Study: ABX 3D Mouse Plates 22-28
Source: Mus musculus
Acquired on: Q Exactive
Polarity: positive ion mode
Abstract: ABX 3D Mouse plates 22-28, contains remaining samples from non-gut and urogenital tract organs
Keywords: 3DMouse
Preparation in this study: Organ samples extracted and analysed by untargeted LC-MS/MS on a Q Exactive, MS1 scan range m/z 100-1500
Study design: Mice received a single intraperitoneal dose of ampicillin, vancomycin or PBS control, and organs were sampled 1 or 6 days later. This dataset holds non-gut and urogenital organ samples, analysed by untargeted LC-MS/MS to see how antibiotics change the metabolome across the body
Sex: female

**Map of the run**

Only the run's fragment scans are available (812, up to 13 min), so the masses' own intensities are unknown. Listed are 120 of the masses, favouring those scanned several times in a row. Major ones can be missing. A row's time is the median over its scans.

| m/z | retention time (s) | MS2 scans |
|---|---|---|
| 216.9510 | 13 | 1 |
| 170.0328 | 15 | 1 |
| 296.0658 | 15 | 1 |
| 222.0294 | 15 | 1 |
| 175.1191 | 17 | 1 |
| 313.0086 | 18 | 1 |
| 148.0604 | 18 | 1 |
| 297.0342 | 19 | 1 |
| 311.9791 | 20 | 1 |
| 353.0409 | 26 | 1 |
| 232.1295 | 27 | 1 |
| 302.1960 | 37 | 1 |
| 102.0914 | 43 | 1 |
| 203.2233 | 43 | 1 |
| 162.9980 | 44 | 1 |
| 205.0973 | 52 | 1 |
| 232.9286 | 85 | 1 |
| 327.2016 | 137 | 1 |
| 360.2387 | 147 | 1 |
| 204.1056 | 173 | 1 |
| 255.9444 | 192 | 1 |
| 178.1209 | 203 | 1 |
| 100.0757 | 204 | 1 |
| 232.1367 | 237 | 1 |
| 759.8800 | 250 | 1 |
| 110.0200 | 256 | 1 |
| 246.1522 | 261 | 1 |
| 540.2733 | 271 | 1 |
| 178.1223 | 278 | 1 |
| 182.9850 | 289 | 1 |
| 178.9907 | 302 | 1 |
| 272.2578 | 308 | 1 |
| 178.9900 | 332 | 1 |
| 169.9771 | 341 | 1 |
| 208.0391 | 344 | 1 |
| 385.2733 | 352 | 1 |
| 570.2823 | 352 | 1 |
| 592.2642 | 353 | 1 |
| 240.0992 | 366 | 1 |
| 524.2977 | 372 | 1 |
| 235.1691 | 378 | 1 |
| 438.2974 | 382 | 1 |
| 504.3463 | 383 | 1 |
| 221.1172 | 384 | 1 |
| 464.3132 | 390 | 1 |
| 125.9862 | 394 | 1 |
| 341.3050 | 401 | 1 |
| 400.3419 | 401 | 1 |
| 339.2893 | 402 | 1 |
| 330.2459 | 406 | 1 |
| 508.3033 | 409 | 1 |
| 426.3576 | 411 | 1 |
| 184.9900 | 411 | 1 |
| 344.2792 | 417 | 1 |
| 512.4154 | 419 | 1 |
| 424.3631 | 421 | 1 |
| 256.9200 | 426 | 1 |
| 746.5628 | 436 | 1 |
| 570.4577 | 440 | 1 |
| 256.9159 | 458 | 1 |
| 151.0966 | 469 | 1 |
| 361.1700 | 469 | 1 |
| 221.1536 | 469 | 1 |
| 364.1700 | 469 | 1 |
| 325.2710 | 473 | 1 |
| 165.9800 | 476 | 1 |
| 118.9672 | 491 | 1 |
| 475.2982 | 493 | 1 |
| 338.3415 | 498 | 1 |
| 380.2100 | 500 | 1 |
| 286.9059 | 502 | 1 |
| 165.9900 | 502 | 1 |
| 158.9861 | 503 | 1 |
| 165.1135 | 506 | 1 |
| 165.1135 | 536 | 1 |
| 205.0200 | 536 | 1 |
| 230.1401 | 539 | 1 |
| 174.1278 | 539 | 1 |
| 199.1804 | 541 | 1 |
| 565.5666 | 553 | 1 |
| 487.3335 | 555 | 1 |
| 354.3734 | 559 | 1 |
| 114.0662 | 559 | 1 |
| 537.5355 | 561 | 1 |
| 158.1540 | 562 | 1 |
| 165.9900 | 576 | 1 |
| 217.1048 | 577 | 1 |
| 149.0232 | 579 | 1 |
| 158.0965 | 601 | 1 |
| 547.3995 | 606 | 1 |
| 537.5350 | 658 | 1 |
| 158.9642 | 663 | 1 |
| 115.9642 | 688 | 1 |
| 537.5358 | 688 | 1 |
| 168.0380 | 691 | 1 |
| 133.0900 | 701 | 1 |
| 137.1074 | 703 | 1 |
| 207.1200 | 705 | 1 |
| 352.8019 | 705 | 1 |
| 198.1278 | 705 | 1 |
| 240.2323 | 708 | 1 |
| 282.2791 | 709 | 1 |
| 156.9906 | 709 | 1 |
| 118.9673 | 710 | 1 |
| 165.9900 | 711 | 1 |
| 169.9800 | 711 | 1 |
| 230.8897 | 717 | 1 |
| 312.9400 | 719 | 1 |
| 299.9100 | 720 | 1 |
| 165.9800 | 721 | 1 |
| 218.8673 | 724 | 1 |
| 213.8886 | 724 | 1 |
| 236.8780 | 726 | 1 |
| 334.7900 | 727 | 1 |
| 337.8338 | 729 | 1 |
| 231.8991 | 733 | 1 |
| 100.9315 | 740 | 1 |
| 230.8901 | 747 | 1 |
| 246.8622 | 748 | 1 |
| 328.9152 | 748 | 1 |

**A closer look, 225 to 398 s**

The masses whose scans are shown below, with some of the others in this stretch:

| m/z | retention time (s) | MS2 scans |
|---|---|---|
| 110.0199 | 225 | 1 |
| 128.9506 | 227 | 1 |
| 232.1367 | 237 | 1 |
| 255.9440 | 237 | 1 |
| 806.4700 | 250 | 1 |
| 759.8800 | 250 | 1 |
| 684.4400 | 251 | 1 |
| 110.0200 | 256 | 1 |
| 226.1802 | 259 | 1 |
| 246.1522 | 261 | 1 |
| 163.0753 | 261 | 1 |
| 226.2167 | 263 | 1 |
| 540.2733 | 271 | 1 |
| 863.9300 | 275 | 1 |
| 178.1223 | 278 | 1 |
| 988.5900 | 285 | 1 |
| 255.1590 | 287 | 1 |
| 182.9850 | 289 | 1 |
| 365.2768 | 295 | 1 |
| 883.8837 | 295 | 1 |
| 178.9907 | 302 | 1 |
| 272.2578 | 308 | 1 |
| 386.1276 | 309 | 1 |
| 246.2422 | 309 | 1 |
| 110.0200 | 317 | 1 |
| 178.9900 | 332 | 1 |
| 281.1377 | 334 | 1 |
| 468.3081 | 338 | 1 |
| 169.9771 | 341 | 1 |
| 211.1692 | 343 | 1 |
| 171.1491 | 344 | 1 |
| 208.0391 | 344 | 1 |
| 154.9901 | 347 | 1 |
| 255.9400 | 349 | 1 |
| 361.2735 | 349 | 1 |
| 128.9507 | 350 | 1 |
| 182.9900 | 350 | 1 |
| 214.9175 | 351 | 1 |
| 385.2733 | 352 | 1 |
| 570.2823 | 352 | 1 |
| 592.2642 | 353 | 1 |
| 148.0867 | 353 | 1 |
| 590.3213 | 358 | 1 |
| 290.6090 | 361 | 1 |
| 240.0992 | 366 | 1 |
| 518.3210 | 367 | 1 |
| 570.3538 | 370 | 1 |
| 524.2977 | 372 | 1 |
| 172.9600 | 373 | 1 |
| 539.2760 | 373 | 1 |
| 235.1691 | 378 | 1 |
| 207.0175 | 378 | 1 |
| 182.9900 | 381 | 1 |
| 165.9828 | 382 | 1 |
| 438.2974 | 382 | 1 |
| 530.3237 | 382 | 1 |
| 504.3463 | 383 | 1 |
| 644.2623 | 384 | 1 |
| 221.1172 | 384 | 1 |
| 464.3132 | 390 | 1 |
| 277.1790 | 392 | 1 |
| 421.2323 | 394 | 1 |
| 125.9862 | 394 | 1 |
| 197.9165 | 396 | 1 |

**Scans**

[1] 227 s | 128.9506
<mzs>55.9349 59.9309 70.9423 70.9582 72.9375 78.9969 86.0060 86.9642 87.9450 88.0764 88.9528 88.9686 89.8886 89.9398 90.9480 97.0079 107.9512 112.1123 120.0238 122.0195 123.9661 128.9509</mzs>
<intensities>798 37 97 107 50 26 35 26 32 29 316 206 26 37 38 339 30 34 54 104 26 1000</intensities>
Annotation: Reads as inorganic or metal-containing ion.

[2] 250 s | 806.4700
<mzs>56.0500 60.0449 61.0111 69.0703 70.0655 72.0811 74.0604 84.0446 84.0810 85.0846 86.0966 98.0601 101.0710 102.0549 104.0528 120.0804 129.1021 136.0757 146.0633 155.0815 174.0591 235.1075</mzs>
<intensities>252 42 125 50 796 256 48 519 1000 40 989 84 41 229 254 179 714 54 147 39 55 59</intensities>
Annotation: By mass alone: 129.1021 C6H13N2O+, 86.0966 C5H12N+, 84.0810 C5H10N+, 84.0446 C4H6NO+, 70.0655 C4H8N+.

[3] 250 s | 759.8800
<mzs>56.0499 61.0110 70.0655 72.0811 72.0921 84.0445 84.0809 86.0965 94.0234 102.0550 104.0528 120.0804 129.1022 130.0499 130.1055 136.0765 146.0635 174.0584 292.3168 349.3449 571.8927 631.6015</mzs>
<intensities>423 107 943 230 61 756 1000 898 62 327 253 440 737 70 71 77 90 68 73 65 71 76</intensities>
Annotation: By mass alone: 129.1022 C6H13N2O+, 86.0965 C5H12N+, 84.0809 C5H10N+, 84.0445 C4H6NO+, 70.0655 C4H8N+.

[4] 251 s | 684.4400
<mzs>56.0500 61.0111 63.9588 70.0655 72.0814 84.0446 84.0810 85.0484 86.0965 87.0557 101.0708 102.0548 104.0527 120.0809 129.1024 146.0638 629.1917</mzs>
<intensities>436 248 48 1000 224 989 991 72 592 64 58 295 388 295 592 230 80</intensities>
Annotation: By mass alone: 129.1024 C6H13N2O+, 86.0965 C5H12N+, 84.0810 C5H10N+, 84.0446 C4H6NO+, 70.0655 C4H8N+.

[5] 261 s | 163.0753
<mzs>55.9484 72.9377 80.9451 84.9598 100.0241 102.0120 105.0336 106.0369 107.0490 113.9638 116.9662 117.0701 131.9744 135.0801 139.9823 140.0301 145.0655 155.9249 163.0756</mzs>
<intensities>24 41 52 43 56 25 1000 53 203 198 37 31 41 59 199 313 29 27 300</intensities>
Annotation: Likely formula C10H10O2 ([M+H]+, ion C10H11O2+). This scan alone may not settle the call.

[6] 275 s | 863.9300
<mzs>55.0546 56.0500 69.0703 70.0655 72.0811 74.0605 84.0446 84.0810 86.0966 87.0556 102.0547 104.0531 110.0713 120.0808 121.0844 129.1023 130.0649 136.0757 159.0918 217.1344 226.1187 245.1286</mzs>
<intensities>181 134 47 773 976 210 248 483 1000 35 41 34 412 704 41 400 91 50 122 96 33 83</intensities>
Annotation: By mass alone: 120.0808 C8H10N+, 86.0966 C5H12N+, 84.0810 C5H10N+, 72.0811 C4H10N+, 70.0655 C4H8N+.

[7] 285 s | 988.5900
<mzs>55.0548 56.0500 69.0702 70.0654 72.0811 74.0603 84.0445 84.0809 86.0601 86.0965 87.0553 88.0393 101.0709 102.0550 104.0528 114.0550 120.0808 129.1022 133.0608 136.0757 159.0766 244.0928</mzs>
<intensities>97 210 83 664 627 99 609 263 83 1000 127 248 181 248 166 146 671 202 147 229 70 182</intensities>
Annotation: By mass alone: 120.0808 C8H10N+, 86.0965 C5H12N+, 84.0445 C4H6NO+, 72.0811 C4H10N+, 70.0654 C4H8N+.

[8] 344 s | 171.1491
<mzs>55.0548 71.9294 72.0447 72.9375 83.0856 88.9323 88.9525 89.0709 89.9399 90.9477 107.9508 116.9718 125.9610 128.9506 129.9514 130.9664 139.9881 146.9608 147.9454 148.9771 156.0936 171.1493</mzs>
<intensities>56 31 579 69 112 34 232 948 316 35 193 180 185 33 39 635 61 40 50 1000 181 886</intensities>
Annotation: Best ion formula, uncertain: C9H19N2O+. Some main peaks are unassigned, so the spectrum may be mixed.

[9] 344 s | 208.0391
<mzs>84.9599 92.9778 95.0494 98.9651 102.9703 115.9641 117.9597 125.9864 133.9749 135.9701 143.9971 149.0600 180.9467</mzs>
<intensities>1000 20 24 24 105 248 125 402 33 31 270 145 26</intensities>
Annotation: Likely calcium adduct ion: CaC7H10N3O2+.

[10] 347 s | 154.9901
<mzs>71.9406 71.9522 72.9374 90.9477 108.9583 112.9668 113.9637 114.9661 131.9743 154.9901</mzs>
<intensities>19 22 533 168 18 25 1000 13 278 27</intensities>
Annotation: Reads as inorganic or metal-containing ion.

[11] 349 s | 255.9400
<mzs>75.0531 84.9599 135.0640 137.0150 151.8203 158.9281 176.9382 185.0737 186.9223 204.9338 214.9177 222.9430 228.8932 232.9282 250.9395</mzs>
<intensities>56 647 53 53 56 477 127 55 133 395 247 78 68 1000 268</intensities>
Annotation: Reads as inorganic or metal-containing ion.

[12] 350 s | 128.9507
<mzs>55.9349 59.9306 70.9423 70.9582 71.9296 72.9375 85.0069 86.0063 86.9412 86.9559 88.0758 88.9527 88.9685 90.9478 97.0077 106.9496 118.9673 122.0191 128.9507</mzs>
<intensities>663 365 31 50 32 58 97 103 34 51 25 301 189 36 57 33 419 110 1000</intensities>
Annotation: Reads as inorganic or metal-containing ion.

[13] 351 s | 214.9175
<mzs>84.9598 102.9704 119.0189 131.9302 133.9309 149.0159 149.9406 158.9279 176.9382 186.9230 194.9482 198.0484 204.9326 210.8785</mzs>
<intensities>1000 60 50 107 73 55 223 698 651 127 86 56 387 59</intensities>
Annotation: Reads as inorganic or metal-containing ion.

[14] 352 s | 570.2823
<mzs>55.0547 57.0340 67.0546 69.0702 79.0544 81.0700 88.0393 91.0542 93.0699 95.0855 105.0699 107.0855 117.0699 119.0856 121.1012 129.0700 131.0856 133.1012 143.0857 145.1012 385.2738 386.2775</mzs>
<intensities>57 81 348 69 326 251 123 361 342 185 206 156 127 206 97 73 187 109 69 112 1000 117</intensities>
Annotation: [M+H]+ of C28H44NO9P. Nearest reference: LPS 22:6; the fit is partial. Belongs to lysophosphatidylserine.

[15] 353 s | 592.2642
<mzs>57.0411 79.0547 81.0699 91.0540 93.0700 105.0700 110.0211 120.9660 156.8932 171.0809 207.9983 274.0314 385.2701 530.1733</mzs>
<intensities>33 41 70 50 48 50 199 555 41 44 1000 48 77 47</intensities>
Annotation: Appears at about the same time as scan 14, and the two masses fit one molecule, C28H44NO9P, as [M+H]+ there and [M+Na]+ here. Tentatively the lipid LPS 22:6 (C28H44NO9P, [M+Na]+).

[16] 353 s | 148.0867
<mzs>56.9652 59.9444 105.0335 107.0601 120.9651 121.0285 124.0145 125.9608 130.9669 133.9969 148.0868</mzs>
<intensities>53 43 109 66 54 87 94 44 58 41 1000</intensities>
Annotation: Composition C8H10N3+; not identified further. This scan alone may not settle the call.

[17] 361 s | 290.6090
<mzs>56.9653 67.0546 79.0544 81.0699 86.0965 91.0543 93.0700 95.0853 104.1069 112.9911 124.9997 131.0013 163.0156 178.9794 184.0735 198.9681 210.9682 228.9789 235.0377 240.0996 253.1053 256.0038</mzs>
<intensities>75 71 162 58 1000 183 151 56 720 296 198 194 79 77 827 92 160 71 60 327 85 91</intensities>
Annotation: By mass alone: 86.0965 C5H12N+, 81.0699 C6H9+, 79.0544 C6H7+, 67.0546 C5H7+.

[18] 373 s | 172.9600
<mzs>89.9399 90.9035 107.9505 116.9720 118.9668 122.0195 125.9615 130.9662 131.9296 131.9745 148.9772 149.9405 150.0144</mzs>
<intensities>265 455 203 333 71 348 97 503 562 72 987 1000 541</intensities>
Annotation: Reads as inorganic or metal-containing ion.

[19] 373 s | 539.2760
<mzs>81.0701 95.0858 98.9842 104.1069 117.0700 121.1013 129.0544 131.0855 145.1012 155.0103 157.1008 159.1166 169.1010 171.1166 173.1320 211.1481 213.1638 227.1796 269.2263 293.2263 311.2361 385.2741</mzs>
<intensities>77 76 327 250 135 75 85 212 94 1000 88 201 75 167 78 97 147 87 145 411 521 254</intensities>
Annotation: Best ion formula, uncertain: C28H44O8P+. This ion alone may not settle the call.

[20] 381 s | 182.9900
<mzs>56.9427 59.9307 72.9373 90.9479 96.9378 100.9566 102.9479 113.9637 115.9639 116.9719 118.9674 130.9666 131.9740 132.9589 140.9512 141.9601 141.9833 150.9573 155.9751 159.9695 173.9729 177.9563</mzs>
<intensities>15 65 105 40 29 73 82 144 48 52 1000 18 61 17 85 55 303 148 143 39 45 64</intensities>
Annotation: Reads as inorganic or metal-containing ion.

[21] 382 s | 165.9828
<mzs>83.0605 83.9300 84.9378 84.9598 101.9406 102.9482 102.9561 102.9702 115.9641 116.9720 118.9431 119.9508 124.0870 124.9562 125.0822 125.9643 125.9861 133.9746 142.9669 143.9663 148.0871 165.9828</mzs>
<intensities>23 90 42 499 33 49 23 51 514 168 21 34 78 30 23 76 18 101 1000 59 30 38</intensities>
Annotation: Reads as inorganic or metal-containing ion.

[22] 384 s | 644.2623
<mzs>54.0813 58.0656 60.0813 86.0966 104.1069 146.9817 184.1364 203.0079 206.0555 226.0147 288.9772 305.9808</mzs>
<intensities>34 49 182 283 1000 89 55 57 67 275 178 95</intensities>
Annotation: By mass alone: 104.1069 C5H14NO+, 86.0966 C5H12N+, 60.0813 C3H10N+.

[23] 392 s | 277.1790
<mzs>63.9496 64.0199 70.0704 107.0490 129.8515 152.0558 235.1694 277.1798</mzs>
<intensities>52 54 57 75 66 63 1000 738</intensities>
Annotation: Mass differences fit C2H2O to 235.1694. Best ion formula, uncertain: C17H25O3+.

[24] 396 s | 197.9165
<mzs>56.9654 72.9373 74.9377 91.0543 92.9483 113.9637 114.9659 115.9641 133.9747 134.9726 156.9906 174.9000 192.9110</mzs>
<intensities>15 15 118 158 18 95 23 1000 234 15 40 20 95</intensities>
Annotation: Reads as inorganic or metal-containing ion.

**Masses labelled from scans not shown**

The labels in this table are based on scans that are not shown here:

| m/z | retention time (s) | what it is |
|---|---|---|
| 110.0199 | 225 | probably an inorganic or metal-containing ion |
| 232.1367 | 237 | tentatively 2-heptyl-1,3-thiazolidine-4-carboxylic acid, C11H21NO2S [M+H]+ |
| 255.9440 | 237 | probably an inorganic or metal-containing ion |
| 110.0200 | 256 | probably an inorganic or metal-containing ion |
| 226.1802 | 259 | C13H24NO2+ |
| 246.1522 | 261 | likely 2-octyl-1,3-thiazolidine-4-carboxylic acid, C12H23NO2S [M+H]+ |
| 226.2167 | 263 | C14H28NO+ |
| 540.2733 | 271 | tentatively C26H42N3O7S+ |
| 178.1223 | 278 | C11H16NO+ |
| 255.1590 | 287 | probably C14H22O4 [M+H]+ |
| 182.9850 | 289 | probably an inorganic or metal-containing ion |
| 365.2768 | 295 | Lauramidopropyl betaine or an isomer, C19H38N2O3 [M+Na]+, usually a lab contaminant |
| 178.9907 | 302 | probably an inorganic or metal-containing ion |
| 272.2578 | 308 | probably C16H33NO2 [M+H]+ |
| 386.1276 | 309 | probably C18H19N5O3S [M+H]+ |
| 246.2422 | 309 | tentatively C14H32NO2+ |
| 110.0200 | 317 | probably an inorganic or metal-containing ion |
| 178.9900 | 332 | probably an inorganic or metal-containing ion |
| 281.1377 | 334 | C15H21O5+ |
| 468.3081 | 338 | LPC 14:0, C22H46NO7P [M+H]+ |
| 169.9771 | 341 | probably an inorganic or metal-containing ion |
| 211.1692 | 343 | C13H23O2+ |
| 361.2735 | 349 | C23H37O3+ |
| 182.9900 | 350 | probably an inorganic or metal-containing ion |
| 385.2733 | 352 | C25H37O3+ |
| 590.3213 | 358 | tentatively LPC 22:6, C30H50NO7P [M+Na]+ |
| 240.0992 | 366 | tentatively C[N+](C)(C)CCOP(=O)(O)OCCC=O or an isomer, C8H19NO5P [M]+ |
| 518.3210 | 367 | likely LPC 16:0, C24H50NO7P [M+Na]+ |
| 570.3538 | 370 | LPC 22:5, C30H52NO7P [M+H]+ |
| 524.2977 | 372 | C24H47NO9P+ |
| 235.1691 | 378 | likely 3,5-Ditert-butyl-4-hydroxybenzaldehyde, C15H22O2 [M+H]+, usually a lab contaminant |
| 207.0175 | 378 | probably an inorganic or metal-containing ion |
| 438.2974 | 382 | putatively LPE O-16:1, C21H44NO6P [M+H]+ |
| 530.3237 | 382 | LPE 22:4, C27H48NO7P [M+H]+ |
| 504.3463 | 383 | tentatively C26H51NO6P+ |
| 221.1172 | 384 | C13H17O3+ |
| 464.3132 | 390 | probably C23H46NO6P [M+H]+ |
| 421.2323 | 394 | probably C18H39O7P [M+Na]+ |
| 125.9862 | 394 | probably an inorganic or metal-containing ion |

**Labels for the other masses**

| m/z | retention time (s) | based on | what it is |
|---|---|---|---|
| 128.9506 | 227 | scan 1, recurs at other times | probably an inorganic or metal-containing ion (perhaps background, or a peak's tail) |
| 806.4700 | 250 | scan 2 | unassigned |
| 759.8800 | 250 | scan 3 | unassigned |
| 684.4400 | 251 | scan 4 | unassigned |
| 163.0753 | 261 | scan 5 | probably C10H10O2 [M+H]+ |
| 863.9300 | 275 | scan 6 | unassigned |
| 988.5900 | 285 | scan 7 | unassigned |
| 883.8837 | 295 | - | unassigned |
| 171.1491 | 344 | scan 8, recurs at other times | tentatively C9H19N2O+ (the spectrum may be mixed) (perhaps background, or a peak's tail) |
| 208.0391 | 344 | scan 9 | probably a calcium adduct ion |
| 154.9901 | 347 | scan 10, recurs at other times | probably an inorganic or metal-containing ion (perhaps background, or a peak's tail) |
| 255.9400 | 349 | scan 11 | probably an inorganic or metal-containing ion |
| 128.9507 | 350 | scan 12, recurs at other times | probably an inorganic or metal-containing ion (perhaps background, or a peak's tail) |
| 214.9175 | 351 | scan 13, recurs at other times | probably an inorganic or metal-containing ion (perhaps background, or a peak's tail) |
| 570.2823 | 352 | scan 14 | tentatively LPS 22:6 or an isomer, C28H44NO9P [M+H]+ |
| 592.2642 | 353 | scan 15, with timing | probably [M+Na]+ of the molecule that gives 570.2823 (tentatively LPS 22:6 or an isomer) |
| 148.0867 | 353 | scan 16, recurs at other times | probably C8H10N3+ (perhaps background, or a peak's tail) |
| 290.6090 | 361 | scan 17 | unassigned |
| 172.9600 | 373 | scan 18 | probably an inorganic or metal-containing ion |
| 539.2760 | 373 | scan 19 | tentatively C28H44O8P+ |
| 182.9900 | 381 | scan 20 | probably an inorganic or metal-containing ion |
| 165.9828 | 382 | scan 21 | probably an inorganic or metal-containing ion |
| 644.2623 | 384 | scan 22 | unassigned |
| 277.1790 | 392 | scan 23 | tentatively C17H25O3+ |
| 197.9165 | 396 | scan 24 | probably an inorganic or metal-containing ion |

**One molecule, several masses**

- At 352 s, 2 masses probably come from one molecule, tentatively LPS 22:6 or an isomer (C28H44NO9P): 570.2823 [M+H]+ and 592.2642 [M+Na]+.